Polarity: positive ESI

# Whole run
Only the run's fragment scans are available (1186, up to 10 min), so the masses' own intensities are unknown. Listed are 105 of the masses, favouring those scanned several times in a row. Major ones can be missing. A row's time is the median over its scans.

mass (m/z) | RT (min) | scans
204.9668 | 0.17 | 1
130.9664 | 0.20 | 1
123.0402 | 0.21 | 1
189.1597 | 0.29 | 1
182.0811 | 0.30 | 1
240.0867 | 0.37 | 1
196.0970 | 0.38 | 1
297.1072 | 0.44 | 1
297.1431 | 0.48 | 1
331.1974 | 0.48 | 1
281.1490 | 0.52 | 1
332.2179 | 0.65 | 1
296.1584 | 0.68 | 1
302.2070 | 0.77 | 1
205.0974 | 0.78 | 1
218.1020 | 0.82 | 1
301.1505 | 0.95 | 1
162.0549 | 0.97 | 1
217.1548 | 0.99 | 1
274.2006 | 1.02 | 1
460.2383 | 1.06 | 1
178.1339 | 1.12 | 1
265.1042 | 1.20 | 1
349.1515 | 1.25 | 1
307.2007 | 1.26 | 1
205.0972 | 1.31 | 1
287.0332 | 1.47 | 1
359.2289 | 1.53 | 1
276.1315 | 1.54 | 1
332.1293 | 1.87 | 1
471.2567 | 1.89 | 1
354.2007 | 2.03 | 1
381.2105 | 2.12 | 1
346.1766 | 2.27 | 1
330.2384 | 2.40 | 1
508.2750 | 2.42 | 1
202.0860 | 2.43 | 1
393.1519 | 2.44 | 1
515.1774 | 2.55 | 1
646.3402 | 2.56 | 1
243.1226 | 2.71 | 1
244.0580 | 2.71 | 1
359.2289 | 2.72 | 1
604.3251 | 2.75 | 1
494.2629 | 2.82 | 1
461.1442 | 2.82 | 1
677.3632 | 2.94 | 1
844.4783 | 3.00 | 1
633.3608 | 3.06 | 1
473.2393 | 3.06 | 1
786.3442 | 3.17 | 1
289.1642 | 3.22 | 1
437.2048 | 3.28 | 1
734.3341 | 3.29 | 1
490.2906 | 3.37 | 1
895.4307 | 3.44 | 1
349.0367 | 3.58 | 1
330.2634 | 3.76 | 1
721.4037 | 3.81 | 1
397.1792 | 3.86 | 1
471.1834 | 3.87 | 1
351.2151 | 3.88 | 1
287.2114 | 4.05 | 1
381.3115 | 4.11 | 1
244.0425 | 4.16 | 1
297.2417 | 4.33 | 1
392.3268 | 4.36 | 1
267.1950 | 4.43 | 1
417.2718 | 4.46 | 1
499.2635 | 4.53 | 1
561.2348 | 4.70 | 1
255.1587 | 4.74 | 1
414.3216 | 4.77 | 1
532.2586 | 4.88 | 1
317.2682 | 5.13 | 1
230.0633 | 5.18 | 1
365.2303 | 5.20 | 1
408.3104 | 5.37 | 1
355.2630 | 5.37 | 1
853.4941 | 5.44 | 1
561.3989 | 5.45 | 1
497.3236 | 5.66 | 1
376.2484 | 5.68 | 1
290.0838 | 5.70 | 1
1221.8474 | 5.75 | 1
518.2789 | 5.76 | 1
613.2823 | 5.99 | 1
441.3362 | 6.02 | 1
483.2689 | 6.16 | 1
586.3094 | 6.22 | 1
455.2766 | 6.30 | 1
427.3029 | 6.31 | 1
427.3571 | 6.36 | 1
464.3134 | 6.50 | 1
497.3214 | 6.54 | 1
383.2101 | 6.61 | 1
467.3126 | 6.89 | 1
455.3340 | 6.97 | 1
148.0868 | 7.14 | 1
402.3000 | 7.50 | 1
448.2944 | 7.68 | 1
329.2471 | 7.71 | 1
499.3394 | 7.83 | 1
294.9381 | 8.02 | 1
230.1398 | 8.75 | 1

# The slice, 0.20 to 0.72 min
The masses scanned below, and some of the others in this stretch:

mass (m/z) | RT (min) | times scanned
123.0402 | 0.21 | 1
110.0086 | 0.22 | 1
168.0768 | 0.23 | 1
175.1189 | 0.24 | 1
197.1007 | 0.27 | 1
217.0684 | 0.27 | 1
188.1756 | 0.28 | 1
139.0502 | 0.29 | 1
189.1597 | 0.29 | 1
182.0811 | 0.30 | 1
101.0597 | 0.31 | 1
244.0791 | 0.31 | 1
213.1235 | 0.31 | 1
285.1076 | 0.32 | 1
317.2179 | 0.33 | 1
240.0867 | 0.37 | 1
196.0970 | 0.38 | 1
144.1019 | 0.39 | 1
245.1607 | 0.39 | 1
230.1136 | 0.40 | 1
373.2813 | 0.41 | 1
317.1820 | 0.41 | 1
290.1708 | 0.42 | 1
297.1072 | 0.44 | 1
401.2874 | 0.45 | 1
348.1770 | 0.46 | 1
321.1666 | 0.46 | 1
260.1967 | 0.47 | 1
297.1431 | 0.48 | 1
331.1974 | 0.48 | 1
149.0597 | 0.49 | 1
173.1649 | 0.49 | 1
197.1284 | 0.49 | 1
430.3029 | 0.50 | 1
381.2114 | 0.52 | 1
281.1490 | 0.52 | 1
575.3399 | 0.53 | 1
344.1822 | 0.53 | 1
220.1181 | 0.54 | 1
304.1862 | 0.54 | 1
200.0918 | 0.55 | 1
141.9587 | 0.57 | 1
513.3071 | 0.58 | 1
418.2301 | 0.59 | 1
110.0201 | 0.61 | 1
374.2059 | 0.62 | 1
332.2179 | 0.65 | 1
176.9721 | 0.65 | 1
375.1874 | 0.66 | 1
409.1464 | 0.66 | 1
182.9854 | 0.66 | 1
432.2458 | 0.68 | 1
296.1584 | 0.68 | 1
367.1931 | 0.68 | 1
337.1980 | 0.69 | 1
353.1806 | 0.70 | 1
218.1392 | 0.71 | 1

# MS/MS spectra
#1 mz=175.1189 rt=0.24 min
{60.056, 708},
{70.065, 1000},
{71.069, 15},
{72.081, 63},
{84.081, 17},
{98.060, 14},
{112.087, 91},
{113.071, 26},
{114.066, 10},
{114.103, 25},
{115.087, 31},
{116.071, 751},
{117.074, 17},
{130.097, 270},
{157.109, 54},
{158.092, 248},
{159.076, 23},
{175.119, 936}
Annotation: [M+H]+, C6H14N4O2, N=C(N)NCCCC(N)C(=O)O, Arginine [level 2] Stereochemistry is not determined. Class: Organic acids and derivatives > Carboxylic acids and derivatives.
Assigned peaks:
70.065 C4H8N+
72.081 C4H10N+
112.087 C5H10N3+ (CH5NO2 lost)
113.071 C5H9N2O+ (CH6N2O lost)
114.103 C5H12N3+ (CH3NO2 lost)
115.087 C5H11N2O+ (CH4N2O lost)
116.071 C5H10NO2+ (*CCCC(N)C(=O)O)
130.097 C5H12N3O+ (CH3NO lost)
157.109 C6H13N4O+ (H2O lost)
158.092 C6H12N3O2+ (NH3 lost)
175.119 C6H15N4O2+ (precursor)

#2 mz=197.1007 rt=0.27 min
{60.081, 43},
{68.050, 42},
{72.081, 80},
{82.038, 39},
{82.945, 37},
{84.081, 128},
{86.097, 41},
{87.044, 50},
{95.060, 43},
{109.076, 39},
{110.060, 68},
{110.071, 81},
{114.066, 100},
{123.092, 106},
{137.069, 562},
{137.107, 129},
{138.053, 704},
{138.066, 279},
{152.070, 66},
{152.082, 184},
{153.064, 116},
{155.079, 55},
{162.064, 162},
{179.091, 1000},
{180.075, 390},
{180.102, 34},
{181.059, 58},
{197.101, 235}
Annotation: Appears at about the same time as scan 1, and the two masses fit one molecule, C6H14N4O2, as [M+H]+ there and [M+Na]+ here. Formula C6H14N4O2, ion [M+Na]+. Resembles Arginine (N=C(N)NCCCC(N)C(=O)O) but not peak for peak; possibly an isomer. (Organic acids and derivatives > Carboxylic acids and derivatives).
Assigned peaks:
110.071 C5H8N3+
137.069 C5H10N2NaO+ (CH4N2O lost)
138.053 C5H9NNaO2+ (CH5N3 lost)
155.079 C5H12N2NaO2+ (CH2N2 lost)
179.091 C6H12N4NaO+ (H2O lost)
180.075 C6H11N3NaO2+ (NH3 lost)
197.101 C6H14N4NaO2+ (precursor)

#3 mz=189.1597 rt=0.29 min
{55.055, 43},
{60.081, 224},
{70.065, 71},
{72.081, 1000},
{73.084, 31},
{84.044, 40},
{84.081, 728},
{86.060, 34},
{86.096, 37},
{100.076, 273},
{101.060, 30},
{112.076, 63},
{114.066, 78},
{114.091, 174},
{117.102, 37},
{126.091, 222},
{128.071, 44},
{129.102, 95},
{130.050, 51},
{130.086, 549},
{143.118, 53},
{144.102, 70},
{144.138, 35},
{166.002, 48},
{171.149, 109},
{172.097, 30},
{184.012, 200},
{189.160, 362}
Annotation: Ion formula C9H21N2O2+; adduct and structure open.
Assigned peaks:
55.055 C4H7+
60.081 C3H10N+
70.065 C4H8N+
72.081 C4H10N+
84.081 C5H10N+
100.076 C5H10NO+ (C4H11NO lost)
112.076 C6H10NO+
114.091 C6H12NO+ (C3H9NO lost)
126.091 C7H12NO+
129.102 C6H13N2O+ (C3H8O lost)
130.086 C6H12NO2+ (C3H9N lost)
143.118 C7H15N2O+ (C2H6O lost)
144.102 C7H14NO2+ (C2H7N lost)
171.149 C9H19N2O+ (H2O lost)
189.160 C9H21N2O2+ (precursor)

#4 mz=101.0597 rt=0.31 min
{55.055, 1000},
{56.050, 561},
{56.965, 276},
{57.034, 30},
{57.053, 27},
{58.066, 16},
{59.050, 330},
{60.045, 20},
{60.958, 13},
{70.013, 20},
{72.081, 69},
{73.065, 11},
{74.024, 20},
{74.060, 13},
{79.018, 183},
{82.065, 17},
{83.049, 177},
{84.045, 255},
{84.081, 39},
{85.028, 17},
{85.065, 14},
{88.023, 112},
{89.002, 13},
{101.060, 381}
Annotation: Ion C5H9O2+, likely [M+H]+ of C5H8O2; structure open.
Structure candidates for C5H8O2 [M+H]+, most likely first:
0.24 5-valerolactone, O=C1CCCCO1
0.05 4-pentenoic acid, C=CCCC(=O)O
0.05 Gamma-Valerolactone, CC1CCC(=O)O1
0.03 Glutaraldehyde, O=CCCCC=O
0.63 not listed
Assigned peaks:
55.055 C4H7+ (CH2O2 lost)
59.050 C3H7O+ (C2H2O lost)
83.049 C5H7O+ (H2O lost)
101.060 C5H9O2+ (precursor)

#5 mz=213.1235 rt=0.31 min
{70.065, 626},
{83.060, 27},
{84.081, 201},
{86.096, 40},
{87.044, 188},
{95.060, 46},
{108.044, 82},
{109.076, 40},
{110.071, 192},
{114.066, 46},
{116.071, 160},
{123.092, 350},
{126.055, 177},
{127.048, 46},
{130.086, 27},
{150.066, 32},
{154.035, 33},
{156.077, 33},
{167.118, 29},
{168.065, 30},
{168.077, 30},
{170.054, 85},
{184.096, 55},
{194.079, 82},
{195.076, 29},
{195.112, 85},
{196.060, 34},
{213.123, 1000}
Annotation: Ion C10H17N2O3+, likely [M+H]+ of C10H16N2O3; structure open. Likely class: Carboxylic acids and derivatives.
Structure candidates for C10H16N2O3 [M+H]+, most likely first:
0.48 Pro-Pro, O=C(O)C1CCCN1C(=O)C1CCCN1
0.03 2-cyclopropyl-2-(pyrrolidine-2-carbonylamino)acetic acid, O=C(NC(C(=O)O)C1CC1)C1CCCN1
0.49 not listed
Assigned peaks:
70.065 C4H8N+
83.060 C4H7N2+
84.081 C5H10N+
86.096 C5H12N+
87.044 C4H7O2+
95.060 C5H7N2+
108.044 C6H6NO+
109.076 C6H9N2+
116.071 C5H10NO2+ (C5H7NO lost)
123.092 C7H11N2+ (C3H6O3 lost)
126.055 C6H8NO2+ (C4H9NO lost)
130.086 C6H12NO2+ (C4H5NO lost)
167.118 C9H15N2O+ (CH2O2 lost)
168.065 C8H10NO3+ (C2H7N lost)
184.096 C9H14NO3+ (CH3N lost)
195.112 C10H15N2O2+ (H2O lost)
213.123 C10H17N2O3+ (precursor)

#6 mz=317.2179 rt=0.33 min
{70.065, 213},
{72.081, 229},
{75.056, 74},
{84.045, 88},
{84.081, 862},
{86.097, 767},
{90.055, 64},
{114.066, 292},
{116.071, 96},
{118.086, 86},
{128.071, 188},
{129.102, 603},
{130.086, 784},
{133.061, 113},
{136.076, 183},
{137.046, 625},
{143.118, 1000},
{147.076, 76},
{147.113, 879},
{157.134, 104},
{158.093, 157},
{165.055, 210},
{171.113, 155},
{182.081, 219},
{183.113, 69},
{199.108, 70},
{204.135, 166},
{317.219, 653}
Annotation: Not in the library, but it fragments like isoleucylisoleucyllysine (CCC(C)C(N)C(=O)NC(C(=O)NC(CCCCN)C(=O)O)C(C)CC) offset by -56.0626 = -C4H8. 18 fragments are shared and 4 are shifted. So [M+H]+ of C14H28N4O4. The formula is firmer than the structure.
Assigned peaks:
70.065 C4H8N+
72.081 C4H10N+
84.045 C4H6NO+
84.081 C5H10N+
86.097 C5H12N+
114.066 C4H8N3O+
118.086 C5H12NO2+
128.071 C6H10NO2+
129.102 C6H13N2O+
130.086 C6H12NO2+
136.076 C8H10NO+
143.118 C7H15N2O+
147.113 C6H15N2O2+
171.113 C8H15N2O2+
183.113 C9H15N2O2+
204.135 C8H18N3O3+
317.219 C14H29N4O4+ (precursor)

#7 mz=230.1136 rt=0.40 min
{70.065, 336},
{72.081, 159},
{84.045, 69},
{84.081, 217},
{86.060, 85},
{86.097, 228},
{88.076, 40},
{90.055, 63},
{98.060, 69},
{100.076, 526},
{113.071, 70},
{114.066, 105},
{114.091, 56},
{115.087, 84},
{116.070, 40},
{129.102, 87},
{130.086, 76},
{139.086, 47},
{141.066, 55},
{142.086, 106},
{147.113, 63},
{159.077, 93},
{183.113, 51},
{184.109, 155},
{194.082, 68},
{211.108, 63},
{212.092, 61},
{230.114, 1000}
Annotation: Ion C9H16N3O4+, likely [M+H]+ of C9H15N3O4; structure open.
Assigned peaks:
70.065 C4H8N+
72.081 C4H10N+
84.045 C4H6NO+
84.081 C5H10N+
86.060 C4H8NO+
86.097 C5H12N+
88.076 C4H10NO+
90.055 C3H8NO2+
98.060 C5H8NO+
100.076 C5H10NO+
113.071 C5H9N2O+
114.066 C4H8N3O+
114.091 C6H12NO+
115.087 C5H11N2O+
116.070 C5H10NO2+
129.102 C6H13N2O+
130.086 C6H12NO2+
139.086 C7H11N2O+ (C2H5NO3 lost)
141.066 C6H9N2O2+ (C3H7NO2 lost)
142.086 C7H12NO2+ (C2H4N2O2 lost)
147.113 C6H15N2O2+ (C3HNO2 lost)
159.077 C6H11N2O3+ (C3H5NO lost)
184.109 C8H14N3O2+ (CH2O2 lost)
230.114 C9H16N3O4+ (precursor)

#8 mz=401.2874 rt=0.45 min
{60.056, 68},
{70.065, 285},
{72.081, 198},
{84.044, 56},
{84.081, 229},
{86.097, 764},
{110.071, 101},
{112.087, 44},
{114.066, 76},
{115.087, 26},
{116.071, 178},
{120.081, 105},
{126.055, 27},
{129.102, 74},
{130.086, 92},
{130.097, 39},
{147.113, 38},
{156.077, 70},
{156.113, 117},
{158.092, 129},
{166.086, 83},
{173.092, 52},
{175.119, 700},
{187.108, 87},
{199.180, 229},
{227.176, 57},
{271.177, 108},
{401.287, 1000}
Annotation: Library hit: leucylisoleucylarginine; C18H36N6O4; [M+H]+; CCC(C)C(NC(=O)C(N)CC(C)C)C(=O)NC(CCCN=C(N)N)C(=O)O. Regioisomers cannot be ruled out by MS2. Belongs to Polypeptides.
Assigned peaks:
70.065 C4H8N+
72.081 C4H10N+
84.044 C4H6NO+
84.081 C5H10N+
86.097 C5H12N+
110.071 C5H8N3+
112.087 C5H10N3+
114.066 C4H8N3O+
115.087 C5H11N2O+
116.071 C5H10NO2+
120.081 C8H10N+
129.102 C6H13N2O+
130.086 C6H12NO2+
130.097 C5H12N3O+
147.113 C6H15N2O2+
156.077 C6H10N3O2+
156.113 C7H14N3O+
158.092 C6H12N3O2+
166.086 C9H12NO2+
173.092 C7H13N2O3+
175.119 C6H15N4O2+
187.108 C8H15N2O3+
199.180 C11H23N2O+
227.176 C12H23N2O2+
271.177 C12H23N4O3+
401.287 C18H37N6O4+ (precursor)

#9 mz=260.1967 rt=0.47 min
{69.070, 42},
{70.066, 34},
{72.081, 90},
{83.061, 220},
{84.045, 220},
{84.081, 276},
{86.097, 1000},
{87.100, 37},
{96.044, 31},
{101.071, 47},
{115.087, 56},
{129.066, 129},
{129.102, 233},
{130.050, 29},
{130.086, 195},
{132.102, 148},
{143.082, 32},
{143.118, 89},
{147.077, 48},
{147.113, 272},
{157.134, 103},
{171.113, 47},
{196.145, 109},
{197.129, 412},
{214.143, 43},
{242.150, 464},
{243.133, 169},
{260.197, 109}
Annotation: Ion formula C12H26N3O3+; adduct and structure open. Likely class: Carboxylic acids and derivatives.
Assigned peaks:
69.070 C5H9+
72.081 C4H10N+
83.061 C4H7N2+
84.045 C4H6NO+
84.081 C5H10N+
86.097 C5H12N+
101.071 C4H9N2O+
115.087 C5H11N2O+
129.066 C5H9N2O2+
129.102 C6H13N2O+
130.086 C6H12NO2+
132.102 C6H14NO2+
143.118 C7H15N2O+
147.077 C5H11N2O3+
147.113 C6H15N2O2+
157.134 C8H17N2O+
171.113 C8H15N2O2+ (C4H11NO lost)
196.145 C10H18N3O+
197.129 C10H17N2O2+
214.143 C11H20NO3+ (CH6N2 lost)
260.197 C12H26N3O3+ (precursor)

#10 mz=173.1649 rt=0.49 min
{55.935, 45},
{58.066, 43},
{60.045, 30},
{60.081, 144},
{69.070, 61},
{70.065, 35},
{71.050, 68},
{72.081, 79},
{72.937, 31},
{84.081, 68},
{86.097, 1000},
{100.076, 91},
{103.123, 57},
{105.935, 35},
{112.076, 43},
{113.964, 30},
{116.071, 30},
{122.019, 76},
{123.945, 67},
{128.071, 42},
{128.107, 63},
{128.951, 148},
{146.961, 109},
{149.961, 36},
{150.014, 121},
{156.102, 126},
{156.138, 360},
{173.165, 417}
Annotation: Ion C9H21N2O+, likely [M+H]+ of C9H20N2O; structure open. Likely class: Carboximidic acids and derivatives.
Assigned peaks:
58.066 C3H8N+
60.081 C3H10N+
69.070 C5H9+
71.050 C4H7O+
72.081 C4H10N+
84.081 C5H10N+ (C4H11NO lost)
86.097 C5H12N+ (C4H9NO lost)
100.076 C5H10NO+ (C4H11N lost)
103.123 C5H15N2+ (C4H6O lost)
128.107 C7H14NO+ (C2H7N lost)
156.138 C9H18NO+ (NH3 lost)
173.165 C9H21N2O+ (precursor)

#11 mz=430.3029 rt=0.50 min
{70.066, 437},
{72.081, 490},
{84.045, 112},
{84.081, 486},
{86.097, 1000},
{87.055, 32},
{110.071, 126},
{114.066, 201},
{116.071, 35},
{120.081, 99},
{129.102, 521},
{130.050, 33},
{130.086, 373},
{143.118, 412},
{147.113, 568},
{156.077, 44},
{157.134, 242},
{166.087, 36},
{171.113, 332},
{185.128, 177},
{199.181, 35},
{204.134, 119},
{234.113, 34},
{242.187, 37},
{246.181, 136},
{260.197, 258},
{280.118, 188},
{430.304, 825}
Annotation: [M+H]+ of C20H39N5O5; a weak lead is CCC(C)C(N)C(=O)NC(C(=O)NC(C)C(=O)NC(CCCCN)C(=O)O)C(C)C or something close to it. Likely class: Polypeptides.
Assigned peaks:
70.066 C4H8N+
72.081 C4H10N+
84.045 C4H6NO+
84.081 C5H10N+
86.097 C5H12N+
110.071 C5H8N3+
114.066 C4H8N3O+
120.081 C8H10N+
129.102 C6H13N2O+
130.086 C6H12NO2+
143.118 C7H15N2O+
147.113 C6H15N2O2+
156.077 C6H10N3O2+
157.134 C8H17N2O+
171.113 C8H15N2O2+
185.128 C9H17N2O2+
204.134 C8H18N3O3+
246.181 C11H24N3O3+
260.197 C12H26N3O3+
430.304 C20H40N5O5+ (precursor)

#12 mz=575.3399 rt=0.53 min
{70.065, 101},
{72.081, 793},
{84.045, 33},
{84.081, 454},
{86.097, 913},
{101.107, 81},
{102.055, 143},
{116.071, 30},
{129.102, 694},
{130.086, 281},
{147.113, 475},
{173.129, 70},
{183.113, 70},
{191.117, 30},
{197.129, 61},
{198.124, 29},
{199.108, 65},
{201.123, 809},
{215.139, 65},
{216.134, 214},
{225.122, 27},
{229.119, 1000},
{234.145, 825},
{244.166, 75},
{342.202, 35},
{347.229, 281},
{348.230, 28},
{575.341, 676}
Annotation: Ion C25H47N6O9+, likely [M+H]+ of C25H46N6O9; structure open. Likely class: Carboxylic acids and derivatives.
Structure candidates for C25H46N6O9 [M+H]+, most likely first:
0.13 CCC(C)C(NC(=O)C(CCC(=O)O)NC(=O)C(N)C(C)C)C(=O)NC(CO)C(=O)NC(CCCCN)C(=O)O (in silico)
0.87 not listed
Assigned peaks:
70.065 C4H8N+
72.081 C4H10N+
84.081 C5H10N+
86.097 C5H12N+
101.107 C5H13N2+
102.055 C4H8NO2+
129.102 C6H13N2O+
130.086 C6H12NO2+
147.113 C6H15N2O2+
173.129 C8H17N2O2+
183.113 C9H15N2O2+
197.129 C10H17N2O2+
199.108 C9H15N2O3+
201.123 C9H17N2O3+
215.139 C10H19N2O3+
216.134 C9H18N3O3+
229.119 C10H17N2O4+
234.145 C9H20N3O4+
244.166 C11H22N3O3+
347.229 C15H31N4O5+
575.341 C25H47N6O9+ (precursor)

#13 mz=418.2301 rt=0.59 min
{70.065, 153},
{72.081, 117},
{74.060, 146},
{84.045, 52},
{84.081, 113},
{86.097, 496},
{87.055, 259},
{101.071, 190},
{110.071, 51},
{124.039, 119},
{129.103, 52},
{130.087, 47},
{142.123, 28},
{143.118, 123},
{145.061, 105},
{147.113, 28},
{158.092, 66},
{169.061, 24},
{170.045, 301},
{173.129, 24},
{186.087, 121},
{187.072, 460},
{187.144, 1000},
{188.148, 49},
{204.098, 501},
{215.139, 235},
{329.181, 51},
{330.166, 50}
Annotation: Ion C17H32N5O7+, likely [M+H]+ of C17H31N5O7; structure open. Likely class: Polypeptides.
Structure candidates for C17H31N5O7 [M+H]+, most likely first:
0.10 CC(C)CC(NC(=O)C(N)C(C)O)C(=O)NC(CC(N)=O)C(=O)NC(C)C(=O)O (in silico)
0.04 CCC(C)C(NC(=O)C(N)C(C)O)C(=O)NC(CC(N)=O)C(=O)NC(C)C(=O)O (in silico)
0.86 not listed
Assigned peaks:
70.065 C4H8N+
72.081 C4H10N+
74.060 C3H8NO+
84.045 C4H6NO+
84.081 C5H10N+
86.097 C5H12N+
87.055 C3H7N2O+
101.071 C4H9N2O+
110.071 C5H8N3+
124.039 C6H6NO2+
129.103 C6H13N2O+
130.087 C6H12NO2+
143.118 C7H15N2O+
145.061 C5H9N2O3+
158.092 C6H12N3O2+
170.045 C7H8NO4+
186.087 C7H12N3O3+
187.072 C7H11N2O4+
187.144 C9H19N2O2+
204.098 C7H14N3O4+
215.139 C10H19N2O3+
329.181 C14H25N4O5+ (C3H7NO2 lost)
330.166 C14H24N3O6+ (C3H8N2O lost)

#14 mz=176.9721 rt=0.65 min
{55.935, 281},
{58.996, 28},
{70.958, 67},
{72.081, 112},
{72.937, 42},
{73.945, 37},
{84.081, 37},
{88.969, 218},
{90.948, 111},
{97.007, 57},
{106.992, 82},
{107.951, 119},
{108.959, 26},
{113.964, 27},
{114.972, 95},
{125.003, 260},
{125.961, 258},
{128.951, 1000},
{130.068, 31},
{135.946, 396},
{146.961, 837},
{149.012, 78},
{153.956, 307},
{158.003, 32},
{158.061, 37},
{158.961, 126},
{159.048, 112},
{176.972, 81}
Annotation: Likely inorganic or metal-containing ion.

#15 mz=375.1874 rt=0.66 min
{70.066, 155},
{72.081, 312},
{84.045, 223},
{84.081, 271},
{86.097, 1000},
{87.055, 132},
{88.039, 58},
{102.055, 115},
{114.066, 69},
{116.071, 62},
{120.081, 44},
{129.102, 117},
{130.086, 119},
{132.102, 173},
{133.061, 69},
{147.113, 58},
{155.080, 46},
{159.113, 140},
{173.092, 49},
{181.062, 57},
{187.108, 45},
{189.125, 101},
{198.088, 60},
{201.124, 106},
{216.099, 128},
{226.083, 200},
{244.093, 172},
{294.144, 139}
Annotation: [M+H]+ of C15H26N4O7; a weak lead is Glu-Asn-Ile, CCC(C)C(NC(=O)C(CC(N)=O)NC(=O)C(N)CCC(=O)O)C(=O)O or something close to it.
Assigned peaks:
70.066 C4H8N+
72.081 C4H10N+
84.045 C4H6NO+
84.081 C5H10N+
86.097 C5H12N+
87.055 C3H7N2O+
88.039 C3H6NO2+
102.055 C4H8NO2+
114.066 C4H8N3O+
116.071 C5H10NO2+
120.081 C8H10N+
129.102 C6H13N2O+
130.086 C6H12NO2+
132.102 C6H14NO2+
133.061 C4H9N2O3+
147.113 C6H15N2O2+
159.113 C7H15N2O2+
173.092 C7H13N2O3+
181.062 C8H9N2O3+
187.108 C8H15N2O3+
226.083 C9H12N3O4+
244.093 C9H14N3O5+
294.144 C14H20N3O4+

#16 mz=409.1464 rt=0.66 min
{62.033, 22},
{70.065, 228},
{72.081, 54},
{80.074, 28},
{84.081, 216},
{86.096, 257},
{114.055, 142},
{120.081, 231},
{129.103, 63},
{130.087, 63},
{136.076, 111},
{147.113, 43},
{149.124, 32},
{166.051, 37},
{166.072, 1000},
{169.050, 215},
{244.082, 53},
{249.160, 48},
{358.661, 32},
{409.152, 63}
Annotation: Candidate ion formulas, none certain: C16H21N6O7+, score 0.32. Fragments with one fitting formula: 166.072 C6H8N5O+, 136.076 C8H10NO+, 130.087 C6H12NO2+, 129.103 C6H13N2O+, 120.081 C8H10N+, 114.055 C5H8NO2+, 86.096 C5H12N+, 84.081 C5H10N+, 72.081 C4H10N+, 70.065 C4H8N+.

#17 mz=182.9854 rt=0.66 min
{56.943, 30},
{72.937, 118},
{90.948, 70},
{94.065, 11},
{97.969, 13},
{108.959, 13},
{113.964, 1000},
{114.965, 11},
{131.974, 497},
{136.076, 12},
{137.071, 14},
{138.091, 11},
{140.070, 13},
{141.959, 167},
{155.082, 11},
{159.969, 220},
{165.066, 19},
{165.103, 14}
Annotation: Likely inorganic or metal-containing ion.

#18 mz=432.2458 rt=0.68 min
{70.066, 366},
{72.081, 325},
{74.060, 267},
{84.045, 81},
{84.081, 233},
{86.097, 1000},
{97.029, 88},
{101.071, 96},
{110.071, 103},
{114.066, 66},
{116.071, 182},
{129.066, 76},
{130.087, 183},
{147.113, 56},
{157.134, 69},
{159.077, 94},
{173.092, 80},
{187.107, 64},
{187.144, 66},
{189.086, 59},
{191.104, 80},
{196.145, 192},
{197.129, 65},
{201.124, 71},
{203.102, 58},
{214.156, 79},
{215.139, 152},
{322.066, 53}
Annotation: Ion C18H34N5O7+, likely [M+H]+ of C18H33N5O7; structure open. This scan alone may not settle the call.
Structure candidates for C18H33N5O7 [M+H]+, most likely first:
0.11 CC(C)CC(NC(=O)C(N)CCC(N)=O)C(=O)NC(C)C(=O)NC(C(=O)O)C(C)O (in silico)
0.03 CCC(C)C(NC(=O)C(N)CCC(N)=O)C(=O)NC(C)C(=O)NC(C(=O)O)C(C)O (in silico)
0.86 not listed
Assigned peaks:
70.066 C4H8N+
72.081 C4H10N+
74.060 C3H8NO+
84.045 C4H6NO+
84.081 C5H10N+
86.097 C5H12N+
97.029 C5H5O2+
101.071 C4H9N2O+
110.071 C5H8N3+
114.066 C4H8N3O+
116.071 C5H10NO2+
129.066 C5H9N2O2+
130.087 C6H12NO2+
147.113 C6H15N2O2+
157.134 C8H17N2O+
159.077 C6H11N2O3+
173.092 C7H13N2O3+
187.107 C8H15N2O3+
187.144 C9H19N2O2+
189.086 C7H13N2O4+
196.145 C10H18N3O+
197.129 C10H17N2O2+
201.124 C9H17N2O3+
203.102 C8H15N2O4+
215.139 C10H19N2O3+

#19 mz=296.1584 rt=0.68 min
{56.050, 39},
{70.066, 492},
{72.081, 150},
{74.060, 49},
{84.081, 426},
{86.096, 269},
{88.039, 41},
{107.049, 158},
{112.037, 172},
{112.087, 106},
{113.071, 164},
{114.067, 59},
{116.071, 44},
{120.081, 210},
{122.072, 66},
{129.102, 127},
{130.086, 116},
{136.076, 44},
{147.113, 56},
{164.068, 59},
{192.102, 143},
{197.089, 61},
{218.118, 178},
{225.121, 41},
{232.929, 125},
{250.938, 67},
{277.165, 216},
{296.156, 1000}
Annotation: Fragments with one fitting formula: 147.113 C6H15N2O2+, 130.086 C6H12NO2+, 129.102 C6H13N2O+, 120.081 C8H10N+, 116.071 C5H10NO2+, 113.071 C5H9N2O+, 112.087 C5H10N3+, 88.039 C3H6NO2+, 86.096 C5H12N+, 84.081 C5H10N+, 74.060 C3H8NO+, 72.081 C4H10N+, 70.066 C4H8N+, 56.050 C3H6N+.

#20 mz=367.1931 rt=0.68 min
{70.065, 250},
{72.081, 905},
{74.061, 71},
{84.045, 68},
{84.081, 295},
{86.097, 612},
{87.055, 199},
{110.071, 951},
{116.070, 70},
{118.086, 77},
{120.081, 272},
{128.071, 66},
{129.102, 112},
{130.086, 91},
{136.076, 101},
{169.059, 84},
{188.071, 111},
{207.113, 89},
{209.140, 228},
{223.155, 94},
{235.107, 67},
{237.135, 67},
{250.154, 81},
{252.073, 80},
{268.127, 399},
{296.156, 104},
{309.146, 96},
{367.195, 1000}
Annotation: Ion C15H28N4NaO5+, likely [M+Na]+ of C15H28N4O5; structure open. This ion alone may not settle the call.
Assigned peaks:
70.065 C4H8N+
72.081 C4H10N+
74.061 C3H8NO+
84.045 C4H6NO+
84.081 C5H10N+
86.097 C5H12N+
87.055 C3H7N2O+
110.071 C5H8N3+
116.070 C5H10NO2+
118.086 C5H12NO2+
120.081 C8H10N+
128.071 C6H10NO2+
129.102 C6H13N2O+
130.086 C6H12NO2+
136.076 C8H10NO+
169.059 C5H10N2NaO3+
188.071 C11H10NO2+
207.113 C11H15N2O2+
209.140 C10H17N4O+
235.107 C12H15N2O3+
250.154 C13H20N3O2+
268.127 C10H19N3NaO4+ (C5H9NO lost)
367.195 C15H28N4NaO5+ (precursor)

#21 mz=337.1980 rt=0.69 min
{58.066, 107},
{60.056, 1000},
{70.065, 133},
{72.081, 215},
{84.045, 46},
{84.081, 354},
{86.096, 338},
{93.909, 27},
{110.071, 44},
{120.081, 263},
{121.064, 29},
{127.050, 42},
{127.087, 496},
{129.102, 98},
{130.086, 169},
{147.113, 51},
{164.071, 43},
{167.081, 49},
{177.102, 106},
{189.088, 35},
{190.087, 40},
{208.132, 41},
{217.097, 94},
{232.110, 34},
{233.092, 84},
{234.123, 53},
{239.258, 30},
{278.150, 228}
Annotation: Candidate ion formulas, none certain: C15H25N6O3+, score 0.26. Fragments with one fitting formula: 147.113 C6H15N2O2+, 130.086 C6H12NO2+, 129.102 C6H13N2O+, 127.087 C6H11N2O+, 120.081 C8H10N+, 86.096 C5H12N+, 84.081 C5H10N+, 72.081 C4H10N+, 70.065 C4H8N+, 58.066 C3H8N+.

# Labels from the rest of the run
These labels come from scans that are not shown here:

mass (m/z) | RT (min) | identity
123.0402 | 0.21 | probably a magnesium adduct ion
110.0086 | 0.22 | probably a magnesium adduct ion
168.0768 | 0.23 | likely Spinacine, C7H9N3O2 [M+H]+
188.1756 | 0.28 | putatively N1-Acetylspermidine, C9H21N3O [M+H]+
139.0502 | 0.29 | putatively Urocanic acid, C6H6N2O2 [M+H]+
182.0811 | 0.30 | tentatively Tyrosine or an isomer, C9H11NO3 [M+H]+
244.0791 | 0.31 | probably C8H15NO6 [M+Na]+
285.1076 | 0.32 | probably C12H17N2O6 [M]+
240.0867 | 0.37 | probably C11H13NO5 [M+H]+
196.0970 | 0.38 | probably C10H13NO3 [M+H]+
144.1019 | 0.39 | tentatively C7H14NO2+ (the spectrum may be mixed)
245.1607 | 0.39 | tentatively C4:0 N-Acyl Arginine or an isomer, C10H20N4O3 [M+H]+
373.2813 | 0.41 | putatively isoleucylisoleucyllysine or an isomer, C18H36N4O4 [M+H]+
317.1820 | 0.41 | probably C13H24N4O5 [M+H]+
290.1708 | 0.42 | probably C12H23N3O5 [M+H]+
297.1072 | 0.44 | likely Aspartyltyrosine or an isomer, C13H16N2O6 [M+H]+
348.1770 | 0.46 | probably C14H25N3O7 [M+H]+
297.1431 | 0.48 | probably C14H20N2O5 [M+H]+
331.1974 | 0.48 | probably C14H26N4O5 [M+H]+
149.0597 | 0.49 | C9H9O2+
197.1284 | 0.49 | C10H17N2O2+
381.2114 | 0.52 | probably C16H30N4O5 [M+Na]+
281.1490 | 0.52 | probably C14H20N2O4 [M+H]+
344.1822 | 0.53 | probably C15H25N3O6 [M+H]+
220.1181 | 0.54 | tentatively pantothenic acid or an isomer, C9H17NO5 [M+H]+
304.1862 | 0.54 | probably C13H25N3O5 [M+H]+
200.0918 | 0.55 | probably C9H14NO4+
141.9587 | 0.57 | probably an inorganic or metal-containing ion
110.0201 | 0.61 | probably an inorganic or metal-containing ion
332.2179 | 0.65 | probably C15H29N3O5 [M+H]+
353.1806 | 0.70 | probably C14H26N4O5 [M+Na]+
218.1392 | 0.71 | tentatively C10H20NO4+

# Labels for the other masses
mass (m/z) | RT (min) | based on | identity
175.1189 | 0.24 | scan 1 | putatively Arginine, C6H14N4O2 [M+H]+
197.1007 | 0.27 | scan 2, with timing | probably [M+Na]+ of the molecule that gives 175.1189 (putatively Arginine)
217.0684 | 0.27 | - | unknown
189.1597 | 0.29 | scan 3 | C9H21N2O2+
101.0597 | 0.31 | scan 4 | probably C5H8O2 [M+H]+
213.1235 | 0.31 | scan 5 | probably C10H16N2O3 [M+H]+
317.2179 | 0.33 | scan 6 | probably C14H28N4O4 [M+H]+
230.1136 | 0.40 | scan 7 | probably C9H15N3O4 [M+H]+
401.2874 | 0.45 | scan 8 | putatively leucylisoleucylarginine or an isomer, C18H36N6O4 [M+H]+
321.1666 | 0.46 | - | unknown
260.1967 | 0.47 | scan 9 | C12H26N3O3+
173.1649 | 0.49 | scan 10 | probably C9H20N2O [M+H]+
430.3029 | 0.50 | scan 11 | tentatively CCC(C)C(N)C(=O)NC(C(=O)NC(C)C(=O)NC(CCCCN)C(=O)O)C(C)C or an isomer, C20H39N5O5 [M+H]+
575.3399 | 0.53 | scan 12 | probably C25H46N6O9 [M+H]+
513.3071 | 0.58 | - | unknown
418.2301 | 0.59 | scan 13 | probably C17H31N5O7 [M+H]+
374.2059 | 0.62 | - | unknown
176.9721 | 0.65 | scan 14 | probably an inorganic or metal-containing ion
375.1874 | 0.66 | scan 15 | tentatively Glu-Asn-Ile or an isomer, C15H26N4O7 [M+H]+
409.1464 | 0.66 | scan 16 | unknown
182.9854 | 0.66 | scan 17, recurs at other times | probably an inorganic or metal-containing ion (perhaps background, or a peak's tail)
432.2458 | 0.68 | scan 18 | probably C18H33N5O7 [M+H]+
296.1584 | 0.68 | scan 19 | unknown
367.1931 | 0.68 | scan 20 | probably C15H28N4O5 [M+Na]+
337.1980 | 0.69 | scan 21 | unknown

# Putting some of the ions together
- At 0.24 min, 2 masses probably come from one molecule, putatively Arginine (C6H14N4O2): 175.1189 [M+H]+ and 197.1007 [M+Na]+.